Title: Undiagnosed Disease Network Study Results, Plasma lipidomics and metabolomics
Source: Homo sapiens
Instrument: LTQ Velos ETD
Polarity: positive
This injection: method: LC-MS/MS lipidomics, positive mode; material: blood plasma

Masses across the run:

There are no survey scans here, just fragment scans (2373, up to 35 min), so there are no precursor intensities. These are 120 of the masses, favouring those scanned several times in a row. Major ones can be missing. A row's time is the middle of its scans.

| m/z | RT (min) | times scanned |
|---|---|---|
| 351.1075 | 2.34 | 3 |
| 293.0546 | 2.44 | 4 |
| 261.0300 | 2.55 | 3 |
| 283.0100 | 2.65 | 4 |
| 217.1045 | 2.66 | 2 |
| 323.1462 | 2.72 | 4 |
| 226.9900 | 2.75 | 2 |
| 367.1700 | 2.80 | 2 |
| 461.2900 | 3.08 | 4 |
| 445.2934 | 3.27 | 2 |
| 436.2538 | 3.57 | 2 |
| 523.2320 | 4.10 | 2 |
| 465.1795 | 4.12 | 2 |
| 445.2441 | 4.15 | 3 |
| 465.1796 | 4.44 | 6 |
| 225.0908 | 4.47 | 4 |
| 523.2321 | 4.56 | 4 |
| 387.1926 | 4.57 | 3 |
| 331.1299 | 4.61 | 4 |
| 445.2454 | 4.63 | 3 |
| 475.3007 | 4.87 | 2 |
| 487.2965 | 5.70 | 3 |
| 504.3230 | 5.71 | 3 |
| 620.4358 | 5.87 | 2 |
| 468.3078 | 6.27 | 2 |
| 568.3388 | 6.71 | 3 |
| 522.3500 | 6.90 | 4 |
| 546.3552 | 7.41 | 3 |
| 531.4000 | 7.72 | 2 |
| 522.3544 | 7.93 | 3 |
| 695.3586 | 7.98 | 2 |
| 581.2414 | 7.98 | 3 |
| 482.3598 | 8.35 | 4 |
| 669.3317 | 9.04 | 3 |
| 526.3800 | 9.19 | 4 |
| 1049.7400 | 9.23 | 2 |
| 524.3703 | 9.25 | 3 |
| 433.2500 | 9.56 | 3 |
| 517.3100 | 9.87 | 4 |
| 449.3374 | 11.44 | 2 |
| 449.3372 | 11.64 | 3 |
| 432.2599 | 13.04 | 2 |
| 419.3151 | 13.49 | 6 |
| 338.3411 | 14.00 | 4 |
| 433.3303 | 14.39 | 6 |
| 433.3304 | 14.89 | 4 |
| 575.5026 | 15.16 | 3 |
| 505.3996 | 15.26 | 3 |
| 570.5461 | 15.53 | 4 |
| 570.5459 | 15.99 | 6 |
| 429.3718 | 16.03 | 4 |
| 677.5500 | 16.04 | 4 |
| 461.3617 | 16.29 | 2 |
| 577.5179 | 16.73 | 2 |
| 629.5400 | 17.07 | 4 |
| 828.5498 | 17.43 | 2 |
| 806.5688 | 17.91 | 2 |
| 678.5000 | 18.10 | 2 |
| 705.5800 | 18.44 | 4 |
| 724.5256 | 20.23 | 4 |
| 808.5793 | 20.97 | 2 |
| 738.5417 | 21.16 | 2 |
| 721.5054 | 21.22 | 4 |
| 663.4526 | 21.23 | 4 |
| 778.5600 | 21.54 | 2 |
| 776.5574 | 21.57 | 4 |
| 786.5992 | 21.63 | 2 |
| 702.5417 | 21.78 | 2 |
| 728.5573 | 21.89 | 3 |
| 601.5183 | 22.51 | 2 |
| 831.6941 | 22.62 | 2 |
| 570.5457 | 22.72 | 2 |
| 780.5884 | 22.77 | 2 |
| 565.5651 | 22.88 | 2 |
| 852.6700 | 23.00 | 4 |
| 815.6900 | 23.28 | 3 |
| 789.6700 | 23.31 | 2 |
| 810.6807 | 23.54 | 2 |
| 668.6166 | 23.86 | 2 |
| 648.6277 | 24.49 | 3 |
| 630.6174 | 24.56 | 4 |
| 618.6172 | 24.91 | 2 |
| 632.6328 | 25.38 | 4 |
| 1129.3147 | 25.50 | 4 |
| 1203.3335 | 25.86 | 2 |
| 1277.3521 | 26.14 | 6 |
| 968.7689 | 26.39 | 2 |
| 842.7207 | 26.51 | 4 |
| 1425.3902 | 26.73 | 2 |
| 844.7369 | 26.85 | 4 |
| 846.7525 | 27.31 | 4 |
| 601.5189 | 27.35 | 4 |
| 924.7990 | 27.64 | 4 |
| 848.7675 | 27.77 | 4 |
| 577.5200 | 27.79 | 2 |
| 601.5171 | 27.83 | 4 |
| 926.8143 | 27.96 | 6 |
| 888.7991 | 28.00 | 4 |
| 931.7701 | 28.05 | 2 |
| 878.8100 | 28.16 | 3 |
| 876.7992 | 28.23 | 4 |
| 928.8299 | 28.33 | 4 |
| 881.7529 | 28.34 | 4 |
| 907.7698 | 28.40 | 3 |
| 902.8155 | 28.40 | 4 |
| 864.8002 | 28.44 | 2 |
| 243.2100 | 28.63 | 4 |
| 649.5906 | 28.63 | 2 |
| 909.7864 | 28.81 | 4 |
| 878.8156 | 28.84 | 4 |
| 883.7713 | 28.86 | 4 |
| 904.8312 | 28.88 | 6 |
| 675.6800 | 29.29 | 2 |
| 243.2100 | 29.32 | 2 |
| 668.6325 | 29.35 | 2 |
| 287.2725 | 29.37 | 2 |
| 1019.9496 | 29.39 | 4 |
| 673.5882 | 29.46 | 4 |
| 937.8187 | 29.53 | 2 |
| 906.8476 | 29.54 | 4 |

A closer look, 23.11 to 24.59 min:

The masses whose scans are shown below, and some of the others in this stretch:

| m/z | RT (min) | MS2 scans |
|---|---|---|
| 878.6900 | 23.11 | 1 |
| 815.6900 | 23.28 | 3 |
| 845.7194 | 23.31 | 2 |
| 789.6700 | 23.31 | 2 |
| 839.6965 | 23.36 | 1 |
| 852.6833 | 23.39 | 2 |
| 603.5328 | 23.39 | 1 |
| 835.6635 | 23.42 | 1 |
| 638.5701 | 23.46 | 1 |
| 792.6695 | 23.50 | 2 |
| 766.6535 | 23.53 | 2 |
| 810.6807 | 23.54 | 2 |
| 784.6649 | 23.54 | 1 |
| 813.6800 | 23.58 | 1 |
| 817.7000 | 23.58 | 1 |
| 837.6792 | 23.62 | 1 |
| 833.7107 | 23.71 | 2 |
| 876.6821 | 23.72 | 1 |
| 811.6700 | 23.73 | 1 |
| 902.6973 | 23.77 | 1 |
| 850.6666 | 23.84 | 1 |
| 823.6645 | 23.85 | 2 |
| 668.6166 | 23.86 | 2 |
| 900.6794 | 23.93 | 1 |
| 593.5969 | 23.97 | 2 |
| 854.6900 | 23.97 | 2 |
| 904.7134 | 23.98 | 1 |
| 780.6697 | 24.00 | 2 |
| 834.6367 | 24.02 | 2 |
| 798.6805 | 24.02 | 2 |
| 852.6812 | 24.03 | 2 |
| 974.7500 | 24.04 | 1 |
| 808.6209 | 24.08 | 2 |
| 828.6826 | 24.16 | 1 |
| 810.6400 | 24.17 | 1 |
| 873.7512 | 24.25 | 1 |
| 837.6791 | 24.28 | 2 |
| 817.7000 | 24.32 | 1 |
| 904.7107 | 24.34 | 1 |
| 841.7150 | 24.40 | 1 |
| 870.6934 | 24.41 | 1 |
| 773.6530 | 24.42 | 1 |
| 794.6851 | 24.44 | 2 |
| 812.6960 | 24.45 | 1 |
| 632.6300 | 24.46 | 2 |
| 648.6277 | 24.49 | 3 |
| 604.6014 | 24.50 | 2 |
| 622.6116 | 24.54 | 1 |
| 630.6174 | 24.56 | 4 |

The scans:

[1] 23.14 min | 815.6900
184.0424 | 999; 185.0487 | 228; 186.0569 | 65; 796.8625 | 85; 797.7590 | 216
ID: Likely the lipid SM 42:2;O2 (C47H93N2O6P, [M+H]+). The selected precursor is its M+2 isotope peak.

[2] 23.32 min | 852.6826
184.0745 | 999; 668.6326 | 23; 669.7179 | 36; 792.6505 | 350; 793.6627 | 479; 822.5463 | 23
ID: Lipid: PC O-42:4 (C50H94NO7P, [M+H]+). Sum composition; the individual chains are not resolved.

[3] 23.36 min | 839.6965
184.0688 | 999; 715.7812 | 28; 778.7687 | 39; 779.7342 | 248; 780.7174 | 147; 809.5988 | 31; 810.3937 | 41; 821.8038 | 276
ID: Best ion formula, uncertain: C49H96N2O6P+. This scan alone may not settle the call.

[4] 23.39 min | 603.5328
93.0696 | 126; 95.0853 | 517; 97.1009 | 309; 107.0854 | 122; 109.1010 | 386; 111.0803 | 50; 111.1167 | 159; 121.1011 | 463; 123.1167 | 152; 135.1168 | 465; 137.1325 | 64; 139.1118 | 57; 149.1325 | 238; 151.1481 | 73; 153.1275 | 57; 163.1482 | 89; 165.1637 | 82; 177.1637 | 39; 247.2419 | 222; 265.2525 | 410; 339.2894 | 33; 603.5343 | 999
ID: C39H71O4+; most likely C39H72O5 as [M+H-H2O]+. No structure assigned. Likely class: Glycerolipids.
Peaks:
93.0696: C7H9+
95.0853: C7H11+
97.1009: C7H13+
107.0854: C8H11+
109.1010: C8H13+
111.0803: C7H11O+
111.1167: C8H15+
121.1011: C9H13+
123.1167: C9H15+
135.1168: C10H15+
137.1325: C10H17+
139.1118: C9H15O+
149.1325: C11H17+
151.1481: C11H19+
153.1275: C10H17O+
163.1482: C12H19+
165.1637: C12H21+
177.1637: C13H21+
247.2419: C18H31+
265.2525: C18H33O+
339.2894: C21H39O3+
603.5343: C39H71O4+ (precursor)

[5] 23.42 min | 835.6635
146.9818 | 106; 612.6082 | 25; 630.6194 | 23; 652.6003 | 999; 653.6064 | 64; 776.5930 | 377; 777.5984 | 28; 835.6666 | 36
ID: [M+Na]+ of SM 42:2;O2, C47H93N2O6P.
Peaks:
146.9818: C2H5NaO4P+
776.5930: C44H84NNaO6P+ loss of C3H9N
835.6666: C47H93N2NaO6P+ (precursor)

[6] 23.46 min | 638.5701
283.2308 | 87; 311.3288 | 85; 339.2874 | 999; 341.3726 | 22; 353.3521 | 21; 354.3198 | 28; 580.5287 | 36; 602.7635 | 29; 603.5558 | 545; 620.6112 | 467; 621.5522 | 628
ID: Best ion formula, uncertain: C39H76NO5+.

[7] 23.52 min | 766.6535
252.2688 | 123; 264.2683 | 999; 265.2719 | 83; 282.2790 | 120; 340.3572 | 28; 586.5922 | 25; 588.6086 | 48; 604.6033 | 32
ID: C46H88NO7+; most likely C46H89NO8 as [M+H-H2O]+. No structure assigned. Likely class: Sphingolipids.
Peaks:
252.2688: C17H34N+
264.2683: C18H34N+
282.2790: C18H36NO+
588.6086: C40H78NO+ loss of C6H10O6

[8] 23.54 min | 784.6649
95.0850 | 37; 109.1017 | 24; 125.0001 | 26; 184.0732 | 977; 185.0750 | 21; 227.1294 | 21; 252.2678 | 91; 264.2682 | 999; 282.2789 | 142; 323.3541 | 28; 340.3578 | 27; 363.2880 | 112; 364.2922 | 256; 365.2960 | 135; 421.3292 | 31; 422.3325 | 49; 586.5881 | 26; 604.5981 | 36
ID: HexCer 18:1;O2/22:0, C46H89NO8, [M+H]+; hexosylceramide by its class-specific fragments.
Peaks:
252.2678: C17H34N+
264.2682: C18H34N+
282.2789: C18H36NO+
363.2880: C23H39O3+

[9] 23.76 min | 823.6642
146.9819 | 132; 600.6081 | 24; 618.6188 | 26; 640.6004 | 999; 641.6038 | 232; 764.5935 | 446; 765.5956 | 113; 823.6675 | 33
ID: C46H93N2NaO6P+; most likely C46H93N2O6P as [M+Na]+. No structure assigned. Likely class: Sphingolipids.
Peaks:
146.9819: C2H5NaO4P+
764.5935: C43H84NNaO6P+ loss of C3H9N
823.6675: C46H93N2NaO6P+ (precursor)

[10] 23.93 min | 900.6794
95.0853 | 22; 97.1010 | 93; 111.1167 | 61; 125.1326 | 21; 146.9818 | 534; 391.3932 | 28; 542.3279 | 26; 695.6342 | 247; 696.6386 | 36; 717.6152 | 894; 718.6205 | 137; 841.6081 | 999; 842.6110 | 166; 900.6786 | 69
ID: C52H96NNaO7P+; most likely C52H96NO7P as [M+Na]+. No structure assigned. Likely class: Glycerophospholipids.
Peaks:
97.1010: C7H13+
111.1167: C8H15+
146.9818: C2H5NaO4P+
695.6342: C47H83O3+
841.6081: C49H87NaO7P+ loss of C3H9N
900.6786: C52H96NNaO7P+ (precursor)

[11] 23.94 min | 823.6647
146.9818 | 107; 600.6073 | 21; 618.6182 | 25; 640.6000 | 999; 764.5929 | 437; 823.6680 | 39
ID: C46H93N2NaO6P+; most likely C46H93N2O6P as [M+Na]+. No structure assigned. Likely class: Sphingolipids.
Peaks:
146.9818: C2H5NaO4P+
764.5929: C43H84NNaO6P+ loss of C3H9N
823.6680: C46H93N2NaO6P+ (precursor)

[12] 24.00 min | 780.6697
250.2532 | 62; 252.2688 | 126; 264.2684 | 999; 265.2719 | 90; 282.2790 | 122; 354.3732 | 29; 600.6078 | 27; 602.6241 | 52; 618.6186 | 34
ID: C47H90NO7+; most likely C47H91NO8 as [M+H-H2O]+. No structure assigned. Likely class: Sphingolipids.
Peaks:
250.2532: C17H32N+
252.2688: C17H34N+
264.2684: C18H34N+
282.2790: C18H36NO+
602.6241: C41H80NO+ loss of C6H10O6

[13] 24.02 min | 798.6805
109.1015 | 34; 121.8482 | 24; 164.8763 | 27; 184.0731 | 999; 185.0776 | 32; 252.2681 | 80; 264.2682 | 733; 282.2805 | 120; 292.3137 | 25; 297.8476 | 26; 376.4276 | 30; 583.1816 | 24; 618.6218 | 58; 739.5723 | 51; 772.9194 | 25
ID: Level 3: HexCer 18:1;O2/23:0 | C47H91NO8 | [M+H]+. Double-bond positions are not determined.
Peaks:
252.2681: C17H34N+
264.2682: C18H34N+

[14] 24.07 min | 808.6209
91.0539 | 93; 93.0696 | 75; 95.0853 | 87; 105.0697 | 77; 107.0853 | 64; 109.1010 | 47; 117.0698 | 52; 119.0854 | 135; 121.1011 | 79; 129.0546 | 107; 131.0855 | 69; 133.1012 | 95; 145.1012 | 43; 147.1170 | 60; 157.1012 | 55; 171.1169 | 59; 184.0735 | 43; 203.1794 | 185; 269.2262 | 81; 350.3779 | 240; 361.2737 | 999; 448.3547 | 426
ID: Composition C47H87NO7P+; not identified further. Likely class: Glycerophospholipids.
Peaks:
91.0539: C7H7+
93.0696: C7H9+
95.0853: C7H11+
105.0697: C8H9+
107.0853: C8H11+
109.1010: C8H13+
117.0698: C9H9+
119.0854: C9H11+
121.1011: C9H13+
129.0546: C6H9O3+
131.0855: C10H11+
133.1012: C10H13+
145.1012: C11H13+
147.1170: C11H15+
157.1012: C12H13+
171.1169: C13H15+
184.0735: C5H15NO4P+
203.1794: C15H23+
269.2262: C20H29+
350.3779: C24H48N+
361.2737: C23H37O3+
448.3547: C24H51NO4P+

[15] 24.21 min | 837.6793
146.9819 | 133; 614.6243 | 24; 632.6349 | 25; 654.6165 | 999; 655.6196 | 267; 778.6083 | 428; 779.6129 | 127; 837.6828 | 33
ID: C47H95N2NaO6P+; most likely C47H95N2O6P as [M+Na]+. No structure assigned. Likely class: Sphingolipids.
Peaks:
146.9819: C2H5NaO4P+
778.6083: C44H86NNaO6P+ loss of C3H9N
837.6828: C47H95N2NaO6P+ (precursor)

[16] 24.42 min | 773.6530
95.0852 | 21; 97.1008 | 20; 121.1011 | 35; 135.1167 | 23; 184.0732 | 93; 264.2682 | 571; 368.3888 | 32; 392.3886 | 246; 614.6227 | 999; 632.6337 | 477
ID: Composition C44H90N2O6P+; not identified further. Likely class: Organic phosphoric acids and derivatives.
Peaks:
184.0732: C5H15NO4P+
264.2682: C18H34N+
392.3886: C26H50NO+
614.6227: C42H80NO+
632.6337: C42H82NO2+ loss of C2H8NO4P

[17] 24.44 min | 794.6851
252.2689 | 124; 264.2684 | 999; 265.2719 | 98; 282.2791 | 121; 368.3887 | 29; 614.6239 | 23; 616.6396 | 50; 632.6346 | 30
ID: C48H92NO7+; most likely C48H93NO8 as [M+H-H2O]+. No structure assigned. Likely class: Sphingolipids.
Peaks:
252.2689: C17H34N+
264.2684: C18H34N+
282.2791: C18H36NO+
616.6396: C42H82NO+ loss of C6H10O6

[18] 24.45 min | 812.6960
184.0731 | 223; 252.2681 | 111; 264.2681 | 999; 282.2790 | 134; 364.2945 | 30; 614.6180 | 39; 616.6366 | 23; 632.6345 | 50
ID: Level 3: HexCer 18:1;O2/24:0 | C48H93NO8 | [M+H]+.
Peaks:
252.2681: C17H34N+
264.2681: C18H34N+
282.2790: C18H36NO+
632.6345: C42H82NO2+ loss of C6H12O6

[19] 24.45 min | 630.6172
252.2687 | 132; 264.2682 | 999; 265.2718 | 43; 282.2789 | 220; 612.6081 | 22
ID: Composition C42H80NO2+; not identified further. Likely class: Sphingolipids.
Peaks:
252.2687: C17H34N+
264.2682: C18H34N+
282.2789: C18H36NO+

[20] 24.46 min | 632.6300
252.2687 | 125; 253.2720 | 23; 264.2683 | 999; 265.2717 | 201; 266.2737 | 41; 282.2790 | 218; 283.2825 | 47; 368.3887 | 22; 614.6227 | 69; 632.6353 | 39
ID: Composition C42H82NO2+; not identified further. Likely class: Sphingolipids.
Peaks:
252.2687: C17H34N+
264.2683: C18H34N+
282.2790: C18H36NO+
614.6227: C42H80NO+ loss of H2O
632.6353: C42H82NO2+ (precursor)

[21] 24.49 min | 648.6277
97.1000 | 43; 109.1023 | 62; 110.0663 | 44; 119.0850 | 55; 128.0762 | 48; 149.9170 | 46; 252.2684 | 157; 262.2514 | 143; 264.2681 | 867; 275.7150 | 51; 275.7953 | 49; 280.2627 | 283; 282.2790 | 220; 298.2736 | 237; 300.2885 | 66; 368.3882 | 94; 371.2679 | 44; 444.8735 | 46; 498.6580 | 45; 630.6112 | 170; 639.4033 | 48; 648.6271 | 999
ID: [M+H]+ of Cer 18:1;O2/24:1, C42H81NO3 (rule-based lipid annotation).
Peaks:
119.0850: C9H11+
252.2684: C17H34N+
264.2681: C18H34N+
280.2627: C18H34NO+
282.2790: C18H36NO+
298.2736: C18H36NO2+
300.2885: C18H38NO2+
368.3882: C24H50NO+
648.6271: C42H82NO3+ (precursor)

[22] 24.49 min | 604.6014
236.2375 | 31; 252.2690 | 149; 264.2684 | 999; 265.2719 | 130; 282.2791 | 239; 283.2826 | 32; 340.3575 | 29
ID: Lipid: Cer 18:1;O2/22:0 (C40H79NO3, [M+H-H2O]+). Double-bond positions are not determined.
Peaks:
252.2690: C17H34N+
264.2684: C18H34N+
282.2791: C18H36NO+

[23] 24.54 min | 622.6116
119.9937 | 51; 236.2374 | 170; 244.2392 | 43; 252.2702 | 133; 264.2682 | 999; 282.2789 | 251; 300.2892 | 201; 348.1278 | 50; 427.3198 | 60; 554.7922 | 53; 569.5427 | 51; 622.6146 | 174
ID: [M+H]+ of Cer 18:1;O2/22:0, C40H79NO3 (rule-based lipid annotation).
Peaks:
236.2374: C16H30N+
264.2682: C18H34N+
282.2789: C18H36NO+
300.2892: C18H38NO2+
622.6146: C40H80NO3+ (precursor)

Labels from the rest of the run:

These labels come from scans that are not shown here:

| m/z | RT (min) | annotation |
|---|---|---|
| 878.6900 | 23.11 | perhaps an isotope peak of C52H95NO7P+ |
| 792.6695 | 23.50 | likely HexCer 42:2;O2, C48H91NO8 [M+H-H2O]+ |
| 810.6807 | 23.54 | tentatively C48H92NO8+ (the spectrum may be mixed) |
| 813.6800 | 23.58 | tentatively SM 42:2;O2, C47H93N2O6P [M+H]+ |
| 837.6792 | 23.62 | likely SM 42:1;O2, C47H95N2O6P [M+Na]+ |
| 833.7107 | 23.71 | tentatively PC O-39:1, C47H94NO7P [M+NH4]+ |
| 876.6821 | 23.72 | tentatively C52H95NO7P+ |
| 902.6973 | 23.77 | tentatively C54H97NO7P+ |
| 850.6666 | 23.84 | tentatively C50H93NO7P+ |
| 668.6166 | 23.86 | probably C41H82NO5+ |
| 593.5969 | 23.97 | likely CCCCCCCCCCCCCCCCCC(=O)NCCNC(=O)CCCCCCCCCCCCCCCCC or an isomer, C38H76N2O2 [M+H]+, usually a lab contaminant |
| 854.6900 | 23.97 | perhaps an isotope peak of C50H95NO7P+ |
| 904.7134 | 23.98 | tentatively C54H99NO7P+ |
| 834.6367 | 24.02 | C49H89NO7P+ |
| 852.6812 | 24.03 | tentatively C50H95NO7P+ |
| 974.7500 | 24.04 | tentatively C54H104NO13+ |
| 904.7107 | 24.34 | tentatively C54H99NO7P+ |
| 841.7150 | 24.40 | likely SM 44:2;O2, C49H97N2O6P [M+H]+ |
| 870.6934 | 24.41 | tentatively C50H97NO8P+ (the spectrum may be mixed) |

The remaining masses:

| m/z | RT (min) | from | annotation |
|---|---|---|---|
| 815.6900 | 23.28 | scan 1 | perhaps an isotope peak of C47H94N2O6P+ |
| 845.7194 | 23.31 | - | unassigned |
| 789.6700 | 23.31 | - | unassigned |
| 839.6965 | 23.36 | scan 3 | tentatively C49H96N2O6P+ |
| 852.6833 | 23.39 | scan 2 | PC O-42:4, C50H94NO7P [M+H]+ |
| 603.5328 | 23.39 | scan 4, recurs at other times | probably C39H72O5 [M+H-H2O]+ (perhaps background, or a peak's tail) |
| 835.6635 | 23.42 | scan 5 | SM 42:2;O2, C47H93N2O6P [M+Na]+ |
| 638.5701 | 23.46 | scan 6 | tentatively C39H76NO5+ |
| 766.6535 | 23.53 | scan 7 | probably C46H89NO8 [M+H-H2O]+ |
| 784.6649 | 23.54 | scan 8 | HexCer 18:1;O2/22:0, C46H89NO8 [M+H]+ |
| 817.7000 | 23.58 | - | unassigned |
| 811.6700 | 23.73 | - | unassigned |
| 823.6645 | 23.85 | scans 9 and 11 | probably C46H93N2O6P [M+Na]+ |
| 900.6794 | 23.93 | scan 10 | probably C52H96NO7P [M+Na]+ |
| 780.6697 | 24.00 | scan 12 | probably C47H91NO8 [M+H-H2O]+ |
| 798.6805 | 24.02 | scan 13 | HexCer 18:1;O2/23:0, C47H91NO8 [M+H]+ |
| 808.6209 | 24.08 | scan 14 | C47H87NO7P+ |
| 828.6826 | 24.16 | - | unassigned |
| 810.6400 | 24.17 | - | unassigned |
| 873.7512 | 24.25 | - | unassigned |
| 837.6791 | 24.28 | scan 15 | probably C47H95N2O6P [M+Na]+ |
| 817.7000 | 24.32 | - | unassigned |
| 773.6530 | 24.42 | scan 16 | C44H90N2O6P+ |
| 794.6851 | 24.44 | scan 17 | probably C48H93NO8 [M+H-H2O]+ |
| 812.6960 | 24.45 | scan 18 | HexCer 18:1;O2/24:0, C48H93NO8 [M+H]+ |
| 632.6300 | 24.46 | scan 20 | C42H82NO2+ |
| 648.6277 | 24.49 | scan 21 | Cer 18:1;O2/24:1, C42H81NO3 [M+H]+ |
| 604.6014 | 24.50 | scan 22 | Cer 18:1;O2/22:0, C40H79NO3 [M+H-H2O]+ |
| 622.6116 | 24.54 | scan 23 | Cer 18:1;O2/22:0, C40H79NO3 [M+H]+ |
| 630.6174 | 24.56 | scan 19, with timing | probably [M+H-H2O]+ of the molecule that gives 648.6277 (Cer 18:1;O2/24:1) |

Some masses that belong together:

- At 24.49 min, 2 masses probably come from one molecule, Cer 18:1;O2/24:1 (C42H81NO3): 648.6277 [M+H]+ and 630.6174 [M+H-H2O]+.